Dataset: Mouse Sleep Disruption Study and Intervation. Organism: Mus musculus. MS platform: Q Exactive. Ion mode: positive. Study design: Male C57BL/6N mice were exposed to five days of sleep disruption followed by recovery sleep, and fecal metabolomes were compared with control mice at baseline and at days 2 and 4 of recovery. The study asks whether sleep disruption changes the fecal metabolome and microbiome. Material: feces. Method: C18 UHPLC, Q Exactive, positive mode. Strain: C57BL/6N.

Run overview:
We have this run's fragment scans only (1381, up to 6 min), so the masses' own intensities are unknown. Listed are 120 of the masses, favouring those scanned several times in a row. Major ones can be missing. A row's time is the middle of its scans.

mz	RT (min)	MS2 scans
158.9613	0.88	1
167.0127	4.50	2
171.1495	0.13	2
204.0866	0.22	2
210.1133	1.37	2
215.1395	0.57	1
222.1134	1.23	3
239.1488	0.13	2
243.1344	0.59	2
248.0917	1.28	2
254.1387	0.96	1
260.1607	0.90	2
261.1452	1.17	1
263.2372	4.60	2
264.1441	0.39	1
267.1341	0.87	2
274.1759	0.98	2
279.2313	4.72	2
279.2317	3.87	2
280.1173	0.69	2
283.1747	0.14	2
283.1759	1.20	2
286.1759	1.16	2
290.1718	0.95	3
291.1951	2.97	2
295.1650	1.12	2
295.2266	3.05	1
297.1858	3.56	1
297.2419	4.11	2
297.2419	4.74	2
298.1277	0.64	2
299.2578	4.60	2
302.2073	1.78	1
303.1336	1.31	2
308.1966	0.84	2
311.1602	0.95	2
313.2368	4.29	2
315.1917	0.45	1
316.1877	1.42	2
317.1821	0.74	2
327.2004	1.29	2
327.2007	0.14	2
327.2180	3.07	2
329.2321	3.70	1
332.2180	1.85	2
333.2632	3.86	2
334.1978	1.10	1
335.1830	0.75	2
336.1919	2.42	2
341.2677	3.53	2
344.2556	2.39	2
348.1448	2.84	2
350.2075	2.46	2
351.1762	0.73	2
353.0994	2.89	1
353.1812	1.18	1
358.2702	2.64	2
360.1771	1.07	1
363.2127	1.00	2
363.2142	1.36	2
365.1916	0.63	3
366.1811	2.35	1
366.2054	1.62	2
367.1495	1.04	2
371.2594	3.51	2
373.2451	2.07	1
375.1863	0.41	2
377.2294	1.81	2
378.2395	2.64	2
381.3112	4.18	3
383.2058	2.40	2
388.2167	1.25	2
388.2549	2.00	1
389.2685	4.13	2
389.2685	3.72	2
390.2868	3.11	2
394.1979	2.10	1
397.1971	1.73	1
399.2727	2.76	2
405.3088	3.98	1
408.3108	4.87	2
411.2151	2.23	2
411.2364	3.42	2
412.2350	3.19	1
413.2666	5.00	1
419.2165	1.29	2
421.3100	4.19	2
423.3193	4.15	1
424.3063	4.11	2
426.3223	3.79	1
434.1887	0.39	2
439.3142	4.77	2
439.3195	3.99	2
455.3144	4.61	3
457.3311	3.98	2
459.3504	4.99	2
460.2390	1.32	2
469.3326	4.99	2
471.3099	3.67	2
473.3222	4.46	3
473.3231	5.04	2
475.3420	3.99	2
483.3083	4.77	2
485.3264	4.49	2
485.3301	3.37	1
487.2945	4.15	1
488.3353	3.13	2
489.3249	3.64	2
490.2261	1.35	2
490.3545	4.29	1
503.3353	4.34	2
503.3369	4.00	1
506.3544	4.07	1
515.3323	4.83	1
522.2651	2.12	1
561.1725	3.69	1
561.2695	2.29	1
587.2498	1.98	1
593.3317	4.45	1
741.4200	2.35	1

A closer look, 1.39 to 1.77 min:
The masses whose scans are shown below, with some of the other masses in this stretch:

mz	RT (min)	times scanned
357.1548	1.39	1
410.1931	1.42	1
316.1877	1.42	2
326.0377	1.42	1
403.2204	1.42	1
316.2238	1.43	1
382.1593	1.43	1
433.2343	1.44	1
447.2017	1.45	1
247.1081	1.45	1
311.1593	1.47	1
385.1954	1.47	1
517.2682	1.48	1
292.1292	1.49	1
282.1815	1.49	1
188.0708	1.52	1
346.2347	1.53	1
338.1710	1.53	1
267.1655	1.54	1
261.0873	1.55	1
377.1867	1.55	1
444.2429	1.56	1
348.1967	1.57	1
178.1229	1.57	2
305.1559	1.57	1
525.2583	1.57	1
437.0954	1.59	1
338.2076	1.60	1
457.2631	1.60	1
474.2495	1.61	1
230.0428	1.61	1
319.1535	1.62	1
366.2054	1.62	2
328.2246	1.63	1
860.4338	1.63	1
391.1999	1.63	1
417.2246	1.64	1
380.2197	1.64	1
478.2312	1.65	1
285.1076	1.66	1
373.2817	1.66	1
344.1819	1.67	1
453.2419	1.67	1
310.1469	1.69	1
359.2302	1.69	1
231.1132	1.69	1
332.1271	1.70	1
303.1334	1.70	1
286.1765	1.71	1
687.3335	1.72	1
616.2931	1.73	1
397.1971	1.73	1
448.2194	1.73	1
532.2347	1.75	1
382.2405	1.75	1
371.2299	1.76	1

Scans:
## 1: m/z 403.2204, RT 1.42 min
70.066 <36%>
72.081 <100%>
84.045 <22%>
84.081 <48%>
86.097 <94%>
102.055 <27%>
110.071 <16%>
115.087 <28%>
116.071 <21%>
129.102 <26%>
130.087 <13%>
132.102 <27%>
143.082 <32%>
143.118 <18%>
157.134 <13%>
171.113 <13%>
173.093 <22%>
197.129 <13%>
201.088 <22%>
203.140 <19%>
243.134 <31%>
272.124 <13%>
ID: Ion C17H31N4O7+, likely [M+H]+ of C17H30N4O7; structure open.
Peaks: m/z 272.124 C11H18N3O5+; m/z 243.134 C11H19N2O4+; m/z 203.140 C9H19N2O3+; m/z 201.088 C8H13N2O4+; m/z 197.129 C10H17N2O2+; m/z 173.093 C7H13N2O3+; m/z 171.113 C8H15N2O2+; m/z 157.134 C8H17N2O+; m/z 143.118 C7H15N2O+; m/z 143.082 C6H11N2O2+; m/z 132.102 C6H14NO2+; m/z 116.071 C5H10NO2+; m/z 115.087 C5H11N2O+; m/z 110.071 C5H8N3+; m/z 102.055 C4H8NO2+; m/z 86.097 C5H12N+; m/z 84.081 C5H10N+; m/z 84.045 C4H6NO+; m/z 72.081 C4H10N+; m/z 70.066 C4H8N+

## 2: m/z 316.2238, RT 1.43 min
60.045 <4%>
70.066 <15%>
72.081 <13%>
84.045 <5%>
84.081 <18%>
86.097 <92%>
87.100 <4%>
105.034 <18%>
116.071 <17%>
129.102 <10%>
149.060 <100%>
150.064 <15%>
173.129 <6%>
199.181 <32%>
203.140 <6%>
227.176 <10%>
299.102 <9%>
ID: Ion C15H30N3O4+, likely [M+H]+ of C15H29N3O4; structure open.
Peaks: m/z 227.176 C12H23N2O2+ (loss of C3H7NO2); m/z 203.140 C9H19N2O3+; m/z 199.181 C11H23N2O+; m/z 173.129 C8H17N2O2+; m/z 149.060 C9H9O2+; m/z 116.071 C5H10NO2+; m/z 105.034 C7H5O+; m/z 86.097 C5H12N+; m/z 84.081 C5H10N+; m/z 84.045 C4H6NO+; m/z 72.081 C4H10N+; m/z 70.066 C4H8N+; m/z 60.045 C2H6NO+

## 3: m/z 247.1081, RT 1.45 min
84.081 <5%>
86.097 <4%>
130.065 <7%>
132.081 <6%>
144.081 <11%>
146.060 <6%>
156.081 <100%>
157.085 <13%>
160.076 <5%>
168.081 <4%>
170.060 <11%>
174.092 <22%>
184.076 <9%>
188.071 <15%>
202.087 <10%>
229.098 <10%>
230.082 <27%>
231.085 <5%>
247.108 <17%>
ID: Ion C13H15N2O3+, likely [M+H]+ of C13H14N2O3; structure open.
Candidates for C13H14N2O3 [M+H]+, with the chance of each: O=C(O)C1Cc2c([nH]c3ccccc23)C(CO)N1, p=0.43; 2-amino-5-(1H-indol-3-yl)-4-oxopentanoic acid, NC(CC(=O)Cc1c[nH]c2ccccc12)C(=O)O, p=0.04; not listed, p=0.53
Peaks: m/z 247.108 precursor; m/z 230.082 C13H12NO3+ (loss of NH3); m/z 229.098 C13H13N2O2+ (loss of H2O); m/z 202.087 C12H12NO2+ (loss of CH3NO); m/z 188.071 C11H10NO2+ (loss of C2H5NO); m/z 184.076 C12H10NO+ (loss of CH5NO2); m/z 174.092 C11H12NO+ (loss of C2H3NO2); m/z 170.060 C11H8NO+ (loss of C2H7NO2); m/z 168.081 C12H10N+ (loss of CH5NO3); m/z 160.076 C10H10NO+ (loss of C3H5NO2); m/z 156.081 C11H10N+ (loss of C2H5NO3); m/z 146.060 C9H8NO+; m/z 144.081 C10H10N+; m/z 132.081 C9H10N+; m/z 130.065 C9H8N+; m/z 84.081 C5H10N+

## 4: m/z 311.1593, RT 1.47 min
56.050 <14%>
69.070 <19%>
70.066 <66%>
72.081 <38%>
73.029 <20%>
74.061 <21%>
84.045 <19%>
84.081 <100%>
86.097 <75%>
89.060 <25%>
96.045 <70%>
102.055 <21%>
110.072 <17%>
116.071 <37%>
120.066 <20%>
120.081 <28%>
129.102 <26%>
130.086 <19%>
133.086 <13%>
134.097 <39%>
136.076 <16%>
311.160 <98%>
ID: Ion formula probably C15H23N2O5+. Another ion of the same compound would help confirm this.
Peaks: m/z 311.160 precursor; m/z 136.076 C8H10NO+; m/z 134.097 C9H12N+; m/z 133.086 C6H13O3+; m/z 116.071 C5H10NO2+; m/z 102.055 C4H8NO2+; m/z 96.045 C5H6NO+; m/z 89.060 C4H9O2+; m/z 86.097 C5H12N+; m/z 84.081 C5H10N+; m/z 84.045 C4H6NO+; m/z 74.061 C3H8NO+; m/z 73.029 C3H5O2+; m/z 72.081 C4H10N+; m/z 70.066 C4H8N+; m/z 69.070 C5H9+; m/z 56.050 C3H6N+

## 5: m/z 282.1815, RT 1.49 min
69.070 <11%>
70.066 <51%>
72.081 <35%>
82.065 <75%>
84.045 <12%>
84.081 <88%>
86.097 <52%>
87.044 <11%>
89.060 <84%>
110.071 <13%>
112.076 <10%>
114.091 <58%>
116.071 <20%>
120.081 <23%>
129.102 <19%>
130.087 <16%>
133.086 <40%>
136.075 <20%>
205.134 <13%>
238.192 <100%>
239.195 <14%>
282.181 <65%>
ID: Formula only (level 4): C14H23N3O3, [M+H]+.
Peaks: m/z 282.181 precursor; m/z 238.192 C13H24N3O+ (loss of CO2); m/z 205.134 C12H17N2O+ (loss of C2H7NO2); m/z 136.075 C8H10NO+; m/z 116.071 C5H10NO2+; m/z 114.091 C6H12NO+; m/z 112.076 C6H10NO+; m/z 110.071 C5H8N3+; m/z 87.044 C4H7O2+; m/z 86.097 C5H12N+; m/z 84.081 C5H10N+; m/z 84.045 C4H6NO+; m/z 82.065 C5H8N+; m/z 72.081 C4H10N+; m/z 70.066 C4H8N+; m/z 69.070 C5H9+

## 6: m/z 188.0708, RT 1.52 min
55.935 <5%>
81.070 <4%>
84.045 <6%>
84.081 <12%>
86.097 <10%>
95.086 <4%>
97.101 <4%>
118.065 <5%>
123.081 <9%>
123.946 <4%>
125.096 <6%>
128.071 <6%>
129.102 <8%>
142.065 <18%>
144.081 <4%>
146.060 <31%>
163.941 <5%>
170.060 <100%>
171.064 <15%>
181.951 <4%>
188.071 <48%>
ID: The ion is C11H10NO2+. May be an in-source fragment.
Peaks: m/z 188.071 precursor; m/z 170.060 C11H8NO+ (loss of H2O); m/z 146.060 C9H8NO+ (loss of C2H2O); m/z 144.081 C10H10N+ (loss of CO2); m/z 142.065 C10H8N+ (loss of CH2O2); m/z 118.065 C8H8N+ (loss of C3H2O2); m/z 84.045 C4H6NO+

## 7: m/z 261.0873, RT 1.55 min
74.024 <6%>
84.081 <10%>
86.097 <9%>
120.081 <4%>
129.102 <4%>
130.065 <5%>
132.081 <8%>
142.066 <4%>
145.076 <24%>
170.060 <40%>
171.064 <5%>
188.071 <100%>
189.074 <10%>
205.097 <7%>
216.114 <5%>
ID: Ion C13H13N2O4+, likely [M+H]+ of C13H12N2O4; structure open.
Candidates for C13H12N2O4 [M+H]+, with the chance of each: O=C(O)C1Cc2c([nH]c3ccccc23)C(C(=O)O)N1, p=0.20; O=CC(=O)NC(Cc1c[nH]c2ccccc12)C(=O)O (in silico), p=0.13; not listed, p=0.67
Peaks: m/z 205.097 C11H13N2O2+ (loss of C2O2); m/z 188.071 C11H10NO2+ (loss of C2H3NO2); m/z 170.060 C11H8NO+ (loss of C2H5NO3); m/z 145.076 C9H9N2+; m/z 142.066 C10H8N+; m/z 132.081 C9H10N+; m/z 130.065 C9H8N+; m/z 74.024 C2H4NO2+

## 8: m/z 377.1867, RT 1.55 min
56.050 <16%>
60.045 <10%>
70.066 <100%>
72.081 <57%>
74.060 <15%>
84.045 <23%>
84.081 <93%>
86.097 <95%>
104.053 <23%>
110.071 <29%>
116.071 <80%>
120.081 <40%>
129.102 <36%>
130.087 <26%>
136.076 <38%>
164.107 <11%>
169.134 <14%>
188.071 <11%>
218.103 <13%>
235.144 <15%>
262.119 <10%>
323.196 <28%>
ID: Ion C15H29N4O5S+, likely [M+H]+ of C15H28N4O5S; structure open. A better scan would help confirm this.
Peaks: m/z 262.119 C13H16N3O3+; m/z 235.144 C13H19N2O2+; m/z 218.103 C9H16NO5+; m/z 188.071 C11H10NO2+; m/z 169.134 C9H17N2O+; m/z 164.107 C10H14NO+; m/z 136.076 C8H10NO+; m/z 116.071 C5H10NO2+; m/z 110.071 C5H8N3+; m/z 104.053 C4H10NS+; m/z 86.097 C5H12N+; m/z 84.081 C5H10N+; m/z 84.045 C4H6NO+; m/z 74.060 C3H8NO+; m/z 72.081 C4H10N+; m/z 70.066 C4H8N+; m/z 60.045 C2H6NO+; m/z 56.050 C3H6N+

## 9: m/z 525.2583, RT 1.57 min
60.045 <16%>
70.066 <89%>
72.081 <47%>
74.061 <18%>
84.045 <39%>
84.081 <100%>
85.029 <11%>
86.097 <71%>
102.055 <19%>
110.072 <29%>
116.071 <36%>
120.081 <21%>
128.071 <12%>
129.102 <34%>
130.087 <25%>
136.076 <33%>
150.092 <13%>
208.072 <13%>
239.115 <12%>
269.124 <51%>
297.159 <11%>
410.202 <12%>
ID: Small ions: 150.092 C9H12NO+, 116.071 C5H10NO2+, 102.055 C4H8NO2+, 86.097 C5H12N+, 85.029 C4H5O2+, 84.081 C5H10N+, 84.045 C4H6NO+, 74.061 C3H8NO+, 72.081 C4H10N+, 70.066 C4H8N+, 60.045 C2H6NO+. Possible markers: 86.097 (leucine or isoleucine immonium), 84.081 (lysine or pipecolate immonium), 84.045 (glutamate or glutamine fragment).

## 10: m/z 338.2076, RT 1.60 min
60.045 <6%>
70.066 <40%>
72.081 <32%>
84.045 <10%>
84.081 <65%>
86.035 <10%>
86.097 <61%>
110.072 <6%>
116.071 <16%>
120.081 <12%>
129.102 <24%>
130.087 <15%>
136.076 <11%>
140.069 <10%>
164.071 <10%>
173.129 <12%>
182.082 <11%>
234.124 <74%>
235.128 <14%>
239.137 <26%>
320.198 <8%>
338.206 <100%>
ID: Ion C15H29N3NaO4+, likely [M+Na]+ of C15H29N3O4; structure open. A better scan would help confirm this.
Peaks: m/z 338.206 precursor; m/z 239.137 C10H20N2NaO3+ (loss of C5H9NO); m/z 182.082 C9H12NO3+; m/z 173.129 C8H17N2O2+; m/z 164.071 C9H10NO2+; m/z 140.069 C5H11NNaO2+; m/z 136.076 C8H10NO+; m/z 116.071 C5H10NO2+; m/z 110.072 C5H8N3+; m/z 86.097 C5H12N+; m/z 84.081 C5H10N+; m/z 84.045 C4H6NO+; m/z 72.081 C4H10N+; m/z 70.066 C4H8N+; m/z 60.045 C2H6NO+

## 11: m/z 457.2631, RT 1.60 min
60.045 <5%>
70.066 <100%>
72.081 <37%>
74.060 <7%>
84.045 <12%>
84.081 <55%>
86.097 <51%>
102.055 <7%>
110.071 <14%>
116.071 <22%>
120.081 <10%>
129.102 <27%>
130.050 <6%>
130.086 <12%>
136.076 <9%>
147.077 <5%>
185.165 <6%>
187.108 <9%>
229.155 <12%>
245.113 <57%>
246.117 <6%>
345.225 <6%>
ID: Ion C21H37N4O7+, likely [M+H]+ of C21H36N4O7; structure open. Class: Polypeptides.
Peaks: m/z 245.113 C10H17N2O5+; m/z 229.155 C11H21N2O3+; m/z 187.108 C8H15N2O3+; m/z 185.165 C10H21N2O+; m/z 147.077 C5H11N2O3+; m/z 136.076 C8H10NO+; m/z 130.050 C5H8NO3+; m/z 116.071 C5H10NO2+; m/z 110.071 C5H8N3+; m/z 102.055 C4H8NO2+; m/z 86.097 C5H12N+; m/z 84.081 C5H10N+; m/z 84.045 C4H6NO+; m/z 74.060 C3H8NO+; m/z 72.081 C4H10N+; m/z 70.066 C4H8N+; m/z 60.045 C2H6NO+

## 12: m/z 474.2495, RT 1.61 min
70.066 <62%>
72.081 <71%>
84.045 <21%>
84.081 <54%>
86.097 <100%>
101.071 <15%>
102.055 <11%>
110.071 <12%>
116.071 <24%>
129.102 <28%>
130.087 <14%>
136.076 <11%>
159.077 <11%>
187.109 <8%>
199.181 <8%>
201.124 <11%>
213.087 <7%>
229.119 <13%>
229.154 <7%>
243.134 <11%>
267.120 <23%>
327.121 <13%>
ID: Small ions: 116.071 C5H10NO2+, 102.055 C4H8NO2+, 101.071 C4H9N2O+, 86.097 C5H12N+, 84.081 C5H10N+, 84.045 C4H6NO+, 72.081 C4H10N+, 70.066 C4H8N+. Possible markers: 86.097 (leucine or isoleucine immonium), 84.081 (lysine or pipecolate immonium), 84.045 (glutamate or glutamine fragment).

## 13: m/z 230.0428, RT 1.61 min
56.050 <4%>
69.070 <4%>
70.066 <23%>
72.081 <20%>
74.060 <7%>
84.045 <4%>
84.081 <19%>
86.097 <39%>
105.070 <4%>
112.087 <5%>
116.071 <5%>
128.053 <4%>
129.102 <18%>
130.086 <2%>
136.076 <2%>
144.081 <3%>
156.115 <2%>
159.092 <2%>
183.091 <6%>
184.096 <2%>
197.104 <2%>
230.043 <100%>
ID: Small ions: 116.071 C5H10NO2+, 105.070 C8H9+, 84.045 C4H6NO+, 74.060 C3H8NO+, 72.081 C4H10N+, 70.066 C4H8N+, 56.050 C3H6N+. Possible markers: 70.066 (proline immonium). Candidate ion formulas, none certain: C5H13NO7P+ 0.25.

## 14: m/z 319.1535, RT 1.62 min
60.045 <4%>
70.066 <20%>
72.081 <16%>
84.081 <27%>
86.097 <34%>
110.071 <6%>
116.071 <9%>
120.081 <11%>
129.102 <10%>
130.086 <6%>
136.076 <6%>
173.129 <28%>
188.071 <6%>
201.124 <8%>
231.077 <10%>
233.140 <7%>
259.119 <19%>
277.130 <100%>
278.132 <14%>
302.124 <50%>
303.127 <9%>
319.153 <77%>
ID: Ion formula probably C14H19N6O3+. A better scan would help confirm this.
Peaks: m/z 319.153 precursor; m/z 302.124 C14H16N5O3+ (loss of NH3); m/z 277.130 C13H17N4O3+ (loss of CH2N2); m/z 259.119 C13H15N4O2+ (loss of CH4N2O); m/z 233.140 C12H17N4O+ (loss of C2H2N2O2); m/z 231.077 C12H11N2O3+ (loss of C2H8N4); m/z 188.071 C11H10NO2+; m/z 136.076 C8H10NO+; m/z 116.071 C5H10NO2+; m/z 110.071 C5H8N3+; m/z 86.097 C5H12N+; m/z 84.081 C5H10N+; m/z 72.081 C4H10N+; m/z 70.066 C4H8N+; m/z 60.045 C2H6NO+

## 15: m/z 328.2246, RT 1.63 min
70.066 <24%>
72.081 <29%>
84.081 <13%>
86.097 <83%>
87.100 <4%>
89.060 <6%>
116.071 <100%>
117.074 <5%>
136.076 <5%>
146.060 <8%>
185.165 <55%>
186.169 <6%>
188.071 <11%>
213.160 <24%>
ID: Ion C16H30N3O4+, likely [M+H]+ of C16H29N3O4; structure open.
Candidates for C16H29N3O4 [M+H]+, with the chance of each: Ile-Val-Pro, CCC(C)C(N)C(=O)NC(C(=O)N1CCCC1C(=O)O)C(C)C, p=0.10; Val-Ile-Pro, CCC(C)C(NC(=O)C(N)C(C)C)C(=O)N1CCCC1C(=O)O, p=0.08; Leu-Val-Pro, CC(C)CC(N)C(=O)NC(C(=O)N1CCCC1C(=O)O)C(C)C, p=0.06; Val-Leu-Pro, CC(C)CC(NC(=O)C(N)C(C)C)C(=O)N1CCCC1C(=O)O, p=0.04; not listed, p=0.72
Peaks: m/z 213.160 C11H21N2O2+; m/z 185.165 C10H21N2O+; m/z 146.060 C9H8NO+; m/z 136.076 C8H10NO+; m/z 116.071 C5H10NO2+; m/z 86.097 C5H12N+; m/z 84.081 C5H10N+; m/z 72.081 C4H10N+; m/z 70.066 C4H8N+

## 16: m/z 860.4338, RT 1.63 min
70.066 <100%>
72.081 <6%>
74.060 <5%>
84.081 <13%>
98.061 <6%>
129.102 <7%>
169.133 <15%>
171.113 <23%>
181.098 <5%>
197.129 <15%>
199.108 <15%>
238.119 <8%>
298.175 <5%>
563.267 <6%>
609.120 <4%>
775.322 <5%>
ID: Small ions: 98.061 C5H8NO+, 84.081 C5H10N+, 72.081 C4H10N+, 70.066 C4H8N+. Possible markers: 70.066 (proline immonium).

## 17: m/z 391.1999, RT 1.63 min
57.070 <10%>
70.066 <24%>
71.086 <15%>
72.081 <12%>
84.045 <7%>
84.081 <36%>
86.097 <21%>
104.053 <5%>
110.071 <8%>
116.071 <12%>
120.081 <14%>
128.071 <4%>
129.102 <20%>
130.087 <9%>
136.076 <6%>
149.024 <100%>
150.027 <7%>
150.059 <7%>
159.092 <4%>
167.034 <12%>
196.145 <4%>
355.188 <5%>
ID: Ion formula probably C16H31N4O5S+.
Peaks: m/z 196.145 C10H18N3O+; m/z 167.034 C8H7O4+; m/z 159.092 C10H11N2+; m/z 150.059 C5H12NO2S+; m/z 149.024 C8H5O3+; m/z 136.076 C8H10NO+; m/z 128.071 C6H10NO2+; m/z 116.071 C5H10NO2+; m/z 110.071 C5H8N3+; m/z 104.053 C4H10NS+; m/z 86.097 C5H12N+; m/z 84.081 C5H10N+; m/z 84.045 C4H6NO+; m/z 72.081 C4H10N+; m/z 71.086 C5H11+; m/z 70.066 C4H8N+; m/z 57.070 C4H9+

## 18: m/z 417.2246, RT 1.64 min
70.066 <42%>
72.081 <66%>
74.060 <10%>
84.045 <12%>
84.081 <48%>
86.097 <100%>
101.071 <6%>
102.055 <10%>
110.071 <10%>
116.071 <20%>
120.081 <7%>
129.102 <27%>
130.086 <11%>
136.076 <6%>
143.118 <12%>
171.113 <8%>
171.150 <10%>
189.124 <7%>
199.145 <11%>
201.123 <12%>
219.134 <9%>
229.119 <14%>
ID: Small ions: 116.071 C5H10NO2+, 102.055 C4H8NO2+, 101.071 C4H9N2O+, 86.097 C5H12N+, 84.081 C5H10N+, 84.045 C4H6NO+, 74.060 C3H8NO+, 72.081 C4H10N+, 70.066 C4H8N+. Possible markers: 86.097 (leucine or isoleucine immonium), 84.081 (lysine or pipecolate immonium), 70.066 (proline immonium). Candidate ion formulas, none certain: C20H29N6O4+ 0.10.

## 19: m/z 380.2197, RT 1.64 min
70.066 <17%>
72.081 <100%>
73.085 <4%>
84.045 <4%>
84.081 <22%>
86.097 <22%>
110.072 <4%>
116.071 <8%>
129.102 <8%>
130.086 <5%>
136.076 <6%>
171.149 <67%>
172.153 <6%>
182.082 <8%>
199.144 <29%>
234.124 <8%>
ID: Tentatively Val-Val-Tyr, CC(C)C(N)C(=O)NC(C(=O)NC(Cc1ccc(O)cc1)C(=O)O)C(C)C or a related isomer (C19H29N3O5, [M+H]+). Class: Polypeptides.
Peaks: m/z 234.124 C12H16N3O2+; m/z 199.144 C10H19N2O2+; m/z 182.082 C9H12NO3+; m/z 171.149 C9H19N2O+; m/z 136.076 C8H10NO+; m/z 116.071 C5H10NO2+; m/z 110.072 C5H8N3+; m/z 86.097 C5H12N+; m/z 84.081 C5H10N+; m/z 84.045 C4H6NO+; m/z 72.081 C4H10N+; m/z 70.066 C4H8N+

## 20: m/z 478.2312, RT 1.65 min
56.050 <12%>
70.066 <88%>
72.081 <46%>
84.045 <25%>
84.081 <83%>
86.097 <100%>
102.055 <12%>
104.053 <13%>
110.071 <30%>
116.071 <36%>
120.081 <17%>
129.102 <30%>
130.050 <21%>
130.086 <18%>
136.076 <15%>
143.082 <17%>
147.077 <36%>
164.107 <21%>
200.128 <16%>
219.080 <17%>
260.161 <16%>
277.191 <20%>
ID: Ion C19H36N5O7S+, likely [M+H]+ of C19H35N5O7S; structure open. A better scan would help confirm this.
Peaks: m/z 277.191 C16H25N2O2+; m/z 260.161 C11H22N3O4+; m/z 200.128 C10H18NO3+; m/z 164.107 C10H14NO+; m/z 147.077 C5H11N2O3+; m/z 143.082 C6H11N2O2+; m/z 136.076 C8H10NO+; m/z 130.050 C5H8NO3+; m/z 116.071 C5H10NO2+; m/z 110.071 C5H8N3+; m/z 104.053 C4H10NS+; m/z 102.055 C4H8NO2+; m/z 86.097 C5H12N+; m/z 84.081 C5H10N+; m/z 84.045 C4H6NO+; m/z 72.081 C4H10N+; m/z 70.066 C4H8N+; m/z 56.050 C3H6N+

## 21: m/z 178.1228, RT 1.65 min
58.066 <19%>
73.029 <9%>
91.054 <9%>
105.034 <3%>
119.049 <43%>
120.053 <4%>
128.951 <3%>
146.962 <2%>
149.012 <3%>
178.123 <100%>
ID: [M]+ of C11H16NO, probably trimethyl(phenacyl)azanium, C[N+](C)(C)CC(=O)c1ccccc1.
Candidates for C11H16NO [M]+, with the chance of each: trimethyl(phenacyl)azanium, C[N+](C)(C)CC(=O)c1ccccc1, p=0.76; not listed, p=0.24
Peaks: m/z 178.123 precursor; m/z 119.049 C8H7O+ (loss of C3H9N); m/z 105.034 C7H5O+ benzoyl; m/z 91.054 C7H7+ (loss of C4H9NO); m/z 58.066 C3H8N+ dimethyliminium

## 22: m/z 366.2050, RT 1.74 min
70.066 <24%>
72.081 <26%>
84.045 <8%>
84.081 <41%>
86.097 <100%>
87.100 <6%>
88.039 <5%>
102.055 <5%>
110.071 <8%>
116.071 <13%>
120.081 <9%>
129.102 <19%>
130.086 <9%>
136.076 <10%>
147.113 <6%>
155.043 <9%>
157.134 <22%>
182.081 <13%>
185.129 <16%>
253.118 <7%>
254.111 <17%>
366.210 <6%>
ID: Tentatively Leu-Ala-Tyr, CC(C)CC(N)C(=O)NC(C)C(=O)NC(Cc1ccc(O)cc1)C(=O)O or a related isomer (C18H27N3O5, [M+H]+). Class: Polypeptides.
Peaks: m/z 253.118 C12H17N2O4+; m/z 185.129 C9H17N2O2+; m/z 182.081 C9H12NO3+; m/z 157.134 C8H17N2O+; m/z 147.113 C6H15N2O2+; m/z 136.076 C8H10NO+; m/z 116.071 C5H10NO2+; m/z 110.071 C5H8N3+; m/z 102.055 C4H8NO2+; m/z 88.039 C3H6NO2+; m/z 86.097 C5H12N+; m/z 84.081 C5H10N+; m/z 84.045 C4H6NO+; m/z 72.081 C4H10N+; m/z 70.066 C4H8N+

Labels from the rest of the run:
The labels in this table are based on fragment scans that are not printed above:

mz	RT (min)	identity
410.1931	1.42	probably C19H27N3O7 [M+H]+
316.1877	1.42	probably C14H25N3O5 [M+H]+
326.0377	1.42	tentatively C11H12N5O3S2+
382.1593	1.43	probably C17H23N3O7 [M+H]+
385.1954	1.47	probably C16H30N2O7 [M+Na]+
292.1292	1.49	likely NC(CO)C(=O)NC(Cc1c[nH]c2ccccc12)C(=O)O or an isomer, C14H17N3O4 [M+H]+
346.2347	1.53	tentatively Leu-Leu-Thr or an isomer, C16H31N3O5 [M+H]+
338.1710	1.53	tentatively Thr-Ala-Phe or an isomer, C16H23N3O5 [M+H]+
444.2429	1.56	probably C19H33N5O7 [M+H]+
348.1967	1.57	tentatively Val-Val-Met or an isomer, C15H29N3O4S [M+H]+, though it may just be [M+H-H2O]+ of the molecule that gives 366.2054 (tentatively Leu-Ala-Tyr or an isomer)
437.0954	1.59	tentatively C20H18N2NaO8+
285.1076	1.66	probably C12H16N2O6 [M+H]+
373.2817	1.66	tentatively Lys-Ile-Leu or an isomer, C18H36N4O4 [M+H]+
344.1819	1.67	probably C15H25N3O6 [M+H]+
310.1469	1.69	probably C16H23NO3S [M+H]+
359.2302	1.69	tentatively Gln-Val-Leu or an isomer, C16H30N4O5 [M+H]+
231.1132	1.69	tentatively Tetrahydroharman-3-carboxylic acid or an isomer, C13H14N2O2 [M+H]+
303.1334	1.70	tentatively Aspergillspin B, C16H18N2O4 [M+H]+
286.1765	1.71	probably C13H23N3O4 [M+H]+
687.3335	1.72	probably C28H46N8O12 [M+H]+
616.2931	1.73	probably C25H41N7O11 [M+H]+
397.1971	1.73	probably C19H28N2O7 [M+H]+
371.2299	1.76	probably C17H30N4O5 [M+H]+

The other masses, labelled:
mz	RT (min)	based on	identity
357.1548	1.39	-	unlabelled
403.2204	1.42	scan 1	probably C17H30N4O7 [M+H]+
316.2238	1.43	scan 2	probably C15H29N3O4 [M+H]+
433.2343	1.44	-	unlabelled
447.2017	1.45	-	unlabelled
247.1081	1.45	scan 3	probably C13H14N2O3 [M+H]+
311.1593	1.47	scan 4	tentatively C15H23N2O5+
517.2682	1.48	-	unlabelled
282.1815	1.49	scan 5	probably C14H23N3O3 [M+H]+
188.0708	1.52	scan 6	C11H10NO2+
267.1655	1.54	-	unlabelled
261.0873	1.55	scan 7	probably C13H12N2O4 [M+H]+
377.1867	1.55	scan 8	probably C15H28N4O5S [M+H]+
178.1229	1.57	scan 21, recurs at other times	likely trimethyl(phenacyl)azanium, C11H16NO [M]+ (perhaps background, or a peak's tail)
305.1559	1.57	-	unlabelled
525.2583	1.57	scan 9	unlabelled
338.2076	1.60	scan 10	probably C15H29N3O4 [M+Na]+
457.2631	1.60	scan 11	probably C21H36N4O7 [M+H]+
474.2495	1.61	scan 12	unlabelled
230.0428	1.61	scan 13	unlabelled
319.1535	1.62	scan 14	tentatively C14H19N6O3+
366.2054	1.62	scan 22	tentatively Leu-Ala-Tyr or an isomer, C18H27N3O5 [M+H]+
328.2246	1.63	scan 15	probably C16H29N3O4 [M+H]+
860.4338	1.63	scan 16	unlabelled
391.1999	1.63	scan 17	tentatively C16H31N4O5S+
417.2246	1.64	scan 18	unlabelled
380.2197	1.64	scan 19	tentatively Val-Val-Tyr or an isomer, C19H29N3O5 [M+H]+
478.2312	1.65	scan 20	probably C19H35N5O7S [M+H]+
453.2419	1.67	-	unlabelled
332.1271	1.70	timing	probably [M+Na]+ of the molecule that gives 310.1469 (C16H23NO3S)
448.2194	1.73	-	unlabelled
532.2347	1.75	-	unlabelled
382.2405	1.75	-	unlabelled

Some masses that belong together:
- At 1.69 min, 2 masses probably come from one molecule, C16H23NO3S: 310.1469 [M+H]+ and 332.1271 [M+Na]+.